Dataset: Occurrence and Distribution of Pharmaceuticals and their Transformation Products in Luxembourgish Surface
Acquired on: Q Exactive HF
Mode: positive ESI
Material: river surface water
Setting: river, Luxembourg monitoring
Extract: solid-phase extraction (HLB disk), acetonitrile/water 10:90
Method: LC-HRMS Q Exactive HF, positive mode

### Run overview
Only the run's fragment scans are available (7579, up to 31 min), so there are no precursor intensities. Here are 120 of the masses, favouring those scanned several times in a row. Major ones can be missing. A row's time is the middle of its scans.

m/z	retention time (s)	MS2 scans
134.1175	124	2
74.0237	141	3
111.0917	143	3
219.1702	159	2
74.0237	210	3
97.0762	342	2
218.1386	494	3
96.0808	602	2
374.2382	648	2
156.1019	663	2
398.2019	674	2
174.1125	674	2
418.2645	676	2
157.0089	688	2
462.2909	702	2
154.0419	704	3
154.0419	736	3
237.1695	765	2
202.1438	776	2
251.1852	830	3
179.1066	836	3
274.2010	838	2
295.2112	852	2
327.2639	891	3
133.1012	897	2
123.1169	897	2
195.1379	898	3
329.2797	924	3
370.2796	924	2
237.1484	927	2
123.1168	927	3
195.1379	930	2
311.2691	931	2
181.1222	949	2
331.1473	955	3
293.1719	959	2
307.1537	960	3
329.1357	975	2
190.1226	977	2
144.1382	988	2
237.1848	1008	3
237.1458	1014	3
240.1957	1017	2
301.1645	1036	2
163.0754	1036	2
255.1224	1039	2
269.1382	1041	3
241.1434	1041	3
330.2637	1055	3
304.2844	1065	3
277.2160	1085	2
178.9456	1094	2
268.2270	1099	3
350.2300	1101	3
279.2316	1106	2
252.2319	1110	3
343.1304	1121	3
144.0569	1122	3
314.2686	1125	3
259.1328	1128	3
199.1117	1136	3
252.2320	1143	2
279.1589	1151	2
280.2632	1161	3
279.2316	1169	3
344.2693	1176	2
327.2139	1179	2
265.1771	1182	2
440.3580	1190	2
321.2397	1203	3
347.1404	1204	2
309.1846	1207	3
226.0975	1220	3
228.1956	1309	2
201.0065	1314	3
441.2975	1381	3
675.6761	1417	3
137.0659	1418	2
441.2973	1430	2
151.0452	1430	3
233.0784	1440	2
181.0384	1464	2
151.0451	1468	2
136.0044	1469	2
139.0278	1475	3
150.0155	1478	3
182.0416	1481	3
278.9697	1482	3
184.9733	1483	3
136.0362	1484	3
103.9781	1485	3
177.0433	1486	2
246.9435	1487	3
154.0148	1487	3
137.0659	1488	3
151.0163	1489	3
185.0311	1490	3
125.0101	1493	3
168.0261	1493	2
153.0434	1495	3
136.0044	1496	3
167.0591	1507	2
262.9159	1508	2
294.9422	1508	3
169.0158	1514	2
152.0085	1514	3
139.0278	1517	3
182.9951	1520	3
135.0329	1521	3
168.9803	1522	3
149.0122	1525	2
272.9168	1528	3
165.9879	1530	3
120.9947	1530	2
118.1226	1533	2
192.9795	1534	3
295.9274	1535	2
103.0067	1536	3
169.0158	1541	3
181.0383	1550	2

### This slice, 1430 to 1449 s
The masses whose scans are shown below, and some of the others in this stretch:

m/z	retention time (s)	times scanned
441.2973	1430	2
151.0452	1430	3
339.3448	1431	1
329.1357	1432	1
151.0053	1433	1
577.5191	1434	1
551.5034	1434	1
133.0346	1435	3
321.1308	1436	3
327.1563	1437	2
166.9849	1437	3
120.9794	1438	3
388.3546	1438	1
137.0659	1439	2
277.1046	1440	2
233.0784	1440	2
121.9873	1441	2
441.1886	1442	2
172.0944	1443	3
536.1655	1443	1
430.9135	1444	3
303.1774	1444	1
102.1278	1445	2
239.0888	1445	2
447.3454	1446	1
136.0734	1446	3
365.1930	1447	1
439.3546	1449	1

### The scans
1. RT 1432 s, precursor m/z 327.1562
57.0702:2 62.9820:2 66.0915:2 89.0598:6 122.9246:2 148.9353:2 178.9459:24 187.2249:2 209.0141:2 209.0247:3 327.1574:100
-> Ion formula probably C18H24NaO4+. A better scan would help confirm this.

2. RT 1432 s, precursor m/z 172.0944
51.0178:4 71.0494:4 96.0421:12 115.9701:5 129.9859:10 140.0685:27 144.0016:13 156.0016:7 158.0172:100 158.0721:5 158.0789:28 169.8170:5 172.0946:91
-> Probably not a sample metabolite as such: magnesium adduct ion, MgC7H16O3+. Estimated probability 0.76.

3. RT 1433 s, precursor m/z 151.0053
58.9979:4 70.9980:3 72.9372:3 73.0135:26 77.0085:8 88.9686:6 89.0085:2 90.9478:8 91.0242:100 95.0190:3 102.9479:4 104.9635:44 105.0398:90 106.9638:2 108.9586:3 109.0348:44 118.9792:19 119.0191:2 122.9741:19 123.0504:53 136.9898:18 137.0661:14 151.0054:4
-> Losses from the precursor: C2H4 to 122.9741, CH4O to 118.9792, C2H6O to 104.9635. Formula: undetermined. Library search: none.

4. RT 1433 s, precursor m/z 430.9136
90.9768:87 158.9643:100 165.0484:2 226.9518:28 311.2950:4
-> Reads as salt cluster ion. Estimated probability 0.84.

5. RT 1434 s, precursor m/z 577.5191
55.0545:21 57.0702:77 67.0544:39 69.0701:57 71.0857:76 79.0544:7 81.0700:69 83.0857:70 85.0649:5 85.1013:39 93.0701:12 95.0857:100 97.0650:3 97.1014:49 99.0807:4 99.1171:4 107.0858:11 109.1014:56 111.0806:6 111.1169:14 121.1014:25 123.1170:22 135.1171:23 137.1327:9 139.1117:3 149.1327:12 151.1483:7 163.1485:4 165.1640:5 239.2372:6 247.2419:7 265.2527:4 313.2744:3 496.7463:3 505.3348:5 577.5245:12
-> Ion formula probably C37H69O4+.
Peak assignments:
  577.5245 C37H69O4+ (precursor)
  265.2527 C18H33O+
  247.2419 C18H31+
  239.2372 C16H31O+
  165.1640 C12H21+
  163.1485 C12H19+
  151.1483 C11H19+
  149.1327 C11H17+
  137.1327 C10H17+
  135.1171 C10H15+
  123.1170 C9H15+
  121.1014 C9H13+
  111.1169 C8H15+
  111.0806 C7H11O+
  109.1014 C8H13+
  107.0858 C8H11+
  99.1171 C7H15+
  97.1014 C7H13+
  95.0857 C7H11+
  93.0701 C7H9+
  85.1013 C6H13+
  85.0649 C5H9O+
  83.0857 C6H11+
  81.0700 C6H9+
  79.0544 C6H7+
  71.0857 C5H11+
  69.0701 C5H9+
  67.0544 C5H7+
  57.0702 C4H9+
  55.0545 C4H7+

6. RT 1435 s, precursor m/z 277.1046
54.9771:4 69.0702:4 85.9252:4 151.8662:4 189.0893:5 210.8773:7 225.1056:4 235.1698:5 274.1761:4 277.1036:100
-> Ion formula probably C13H18NaO5+. A better scan would help confirm this.

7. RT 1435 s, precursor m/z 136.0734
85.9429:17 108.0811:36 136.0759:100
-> Ion formula probably C6H11NNaO+. A better scan would help confirm this.

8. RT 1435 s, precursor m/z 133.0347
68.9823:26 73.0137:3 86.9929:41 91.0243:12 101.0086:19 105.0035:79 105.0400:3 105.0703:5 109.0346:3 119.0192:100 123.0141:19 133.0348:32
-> Probably not a sample metabolite as such: magnesium adduct ion, MgC3H9O4+. Estimated probability 0.97.

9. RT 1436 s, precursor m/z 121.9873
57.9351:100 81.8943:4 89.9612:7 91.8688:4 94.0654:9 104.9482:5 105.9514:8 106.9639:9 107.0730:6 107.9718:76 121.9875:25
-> Reads as inorganic or metal-containing ion. Estimated probability 0.80.

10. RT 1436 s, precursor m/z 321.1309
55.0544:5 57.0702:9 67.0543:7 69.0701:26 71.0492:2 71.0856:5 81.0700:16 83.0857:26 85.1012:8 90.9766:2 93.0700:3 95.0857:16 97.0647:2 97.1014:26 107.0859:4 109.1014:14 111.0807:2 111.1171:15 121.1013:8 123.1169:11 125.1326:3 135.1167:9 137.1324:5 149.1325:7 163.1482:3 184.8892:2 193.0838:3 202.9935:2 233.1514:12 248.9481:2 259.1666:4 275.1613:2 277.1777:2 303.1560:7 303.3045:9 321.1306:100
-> Small ions: 163.1482 C12H19+, 149.1325 C11H17+, 137.1324 C10H17+, 135.1167 C10H15+, 125.1326 C9H17+, 123.1169 C9H15+, 121.1013 C9H13+, 111.1171 C8H15+, 111.0807 C7H11O+, 109.1014 C8H13+, 107.0859 C8H11+, 97.1014 C7H13+, 95.0857 C7H11+, 93.0700 C7H9+, 85.1012 C6H13+, 83.0857 C6H11+, 81.0700 C6H9+, 71.0856 C5H11+, 71.0492 C4H7O+, 69.0701 C5H9+, 67.0543 C5H7+, 57.0702 C4H9+, 55.0544 C4H7+. Formula candidates: C21H21OS+, score 0.23; C15H22NaO6+, score 0.11. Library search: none.

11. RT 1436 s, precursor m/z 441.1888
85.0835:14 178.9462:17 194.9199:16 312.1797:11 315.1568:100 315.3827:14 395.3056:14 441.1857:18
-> Ion formula probably C23H30NaO7+. Estimated probability 0.68.
Peak assignments:
  441.1857 C23H30NaO7+ (precursor)
  315.1568 C17H24NaO4+

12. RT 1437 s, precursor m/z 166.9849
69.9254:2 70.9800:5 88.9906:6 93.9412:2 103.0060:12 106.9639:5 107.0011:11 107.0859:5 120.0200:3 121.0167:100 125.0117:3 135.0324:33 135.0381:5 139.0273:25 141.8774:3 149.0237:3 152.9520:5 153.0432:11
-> Reads as inorganic or metal-containing ion. A better scan would help confirm this. Estimated probability 0.78.

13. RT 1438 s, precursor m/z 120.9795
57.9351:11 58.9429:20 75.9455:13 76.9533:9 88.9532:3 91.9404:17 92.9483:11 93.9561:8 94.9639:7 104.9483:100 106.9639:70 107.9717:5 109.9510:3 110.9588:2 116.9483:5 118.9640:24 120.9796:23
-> Reads as inorganic or metal-containing ion. Estimated probability 0.80.

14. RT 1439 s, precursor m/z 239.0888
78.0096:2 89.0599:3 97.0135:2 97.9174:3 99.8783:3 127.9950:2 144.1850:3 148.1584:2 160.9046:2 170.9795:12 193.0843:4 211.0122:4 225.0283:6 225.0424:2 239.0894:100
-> Losses from the precursor: CH2O2 to 193.0843. Small ions: 89.0599 C4H9O2+. Formula: undetermined. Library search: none.

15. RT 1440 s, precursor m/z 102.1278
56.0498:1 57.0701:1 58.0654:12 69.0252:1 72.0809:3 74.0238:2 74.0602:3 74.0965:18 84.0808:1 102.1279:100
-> [M+H]+ of C6H15N, probably Triethylamine, CCN(CC)CC. Estimated probability 0.76.
Peak assignments:
  102.1279 C6H16N+ (precursor)
  74.0965 C4H12N+ (loss of C2H4)
  72.0809 C4H10N+ (loss of C2H6)
  58.0654 C3H8N+ (loss of C3H8)
Possible structures for C6H15N [M+H]+ (probability):
  0.76 Triethylamine, CCN(CC)CC
  0.24 something else

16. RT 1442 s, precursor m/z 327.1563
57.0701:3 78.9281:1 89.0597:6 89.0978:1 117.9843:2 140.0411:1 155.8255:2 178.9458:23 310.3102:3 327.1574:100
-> Ion formula probably C18H24NaO4+. A better scan would help confirm this.

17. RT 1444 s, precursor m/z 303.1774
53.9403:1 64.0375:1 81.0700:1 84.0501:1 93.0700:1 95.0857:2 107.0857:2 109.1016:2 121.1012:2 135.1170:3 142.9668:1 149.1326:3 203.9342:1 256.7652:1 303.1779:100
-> Small ions: 149.1326 C11H17+, 135.1170 C10H15+, 121.1012 C9H13+, 109.1016 C8H13+, 107.0857 C8H11+, 95.0857 C7H11+, 93.0700 C7H9+, 81.0700 C6H9+. Formula candidates: C19H27OS+, score 0.12. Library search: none.

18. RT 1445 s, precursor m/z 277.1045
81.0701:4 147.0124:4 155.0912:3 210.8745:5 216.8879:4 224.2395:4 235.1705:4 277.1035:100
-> Ion formula probably C13H18NaO5+. A better scan would help confirm this.

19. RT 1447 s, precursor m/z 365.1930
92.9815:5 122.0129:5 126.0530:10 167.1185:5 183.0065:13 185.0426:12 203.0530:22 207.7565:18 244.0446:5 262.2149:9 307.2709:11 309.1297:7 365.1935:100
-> Ion formula probably C18H30NaO6+. A better scan would help confirm this.

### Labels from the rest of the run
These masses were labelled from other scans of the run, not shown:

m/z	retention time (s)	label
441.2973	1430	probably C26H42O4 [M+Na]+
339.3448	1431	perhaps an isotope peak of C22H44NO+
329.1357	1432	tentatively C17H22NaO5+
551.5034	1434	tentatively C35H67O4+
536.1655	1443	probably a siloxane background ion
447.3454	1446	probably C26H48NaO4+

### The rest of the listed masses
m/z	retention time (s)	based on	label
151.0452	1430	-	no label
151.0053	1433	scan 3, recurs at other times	no label (perhaps background, or a peak's tail)
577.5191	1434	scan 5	tentatively C37H69O4+
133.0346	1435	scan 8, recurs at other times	probably a magnesium adduct ion (perhaps background, or a peak's tail)
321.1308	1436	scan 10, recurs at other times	no label (perhaps background, or a peak's tail)
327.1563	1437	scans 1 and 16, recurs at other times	tentatively C18H24NaO4+ (perhaps background, or a peak's tail)
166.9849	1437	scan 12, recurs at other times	probably an inorganic or metal-containing ion (perhaps background, or a peak's tail)
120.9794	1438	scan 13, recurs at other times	probably an inorganic or metal-containing ion (perhaps background, or a peak's tail)
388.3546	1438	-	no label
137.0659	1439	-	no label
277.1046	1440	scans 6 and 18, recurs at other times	tentatively C13H18NaO5+ (perhaps background, or a peak's tail)
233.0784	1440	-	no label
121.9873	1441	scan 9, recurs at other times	probably an inorganic or metal-containing ion (perhaps background, or a peak's tail)
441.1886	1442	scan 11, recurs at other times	tentatively C23H30NaO7+ (perhaps background, or a peak's tail)
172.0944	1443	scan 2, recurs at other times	probably a magnesium adduct ion (perhaps background, or a peak's tail)
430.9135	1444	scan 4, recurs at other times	probably a salt cluster ion (perhaps background, or a peak's tail)
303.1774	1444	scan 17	no label
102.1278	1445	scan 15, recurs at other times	likely Triethylamine, C6H15N [M+H]+, usually a lab contaminant (perhaps background, or a peak's tail)
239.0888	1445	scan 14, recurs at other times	no label (perhaps background, or a peak's tail)
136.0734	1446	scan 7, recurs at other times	tentatively C6H11NNaO+ (perhaps background, or a peak's tail)
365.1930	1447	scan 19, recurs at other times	tentatively C18H30NaO6+ (perhaps background, or a peak's tail)
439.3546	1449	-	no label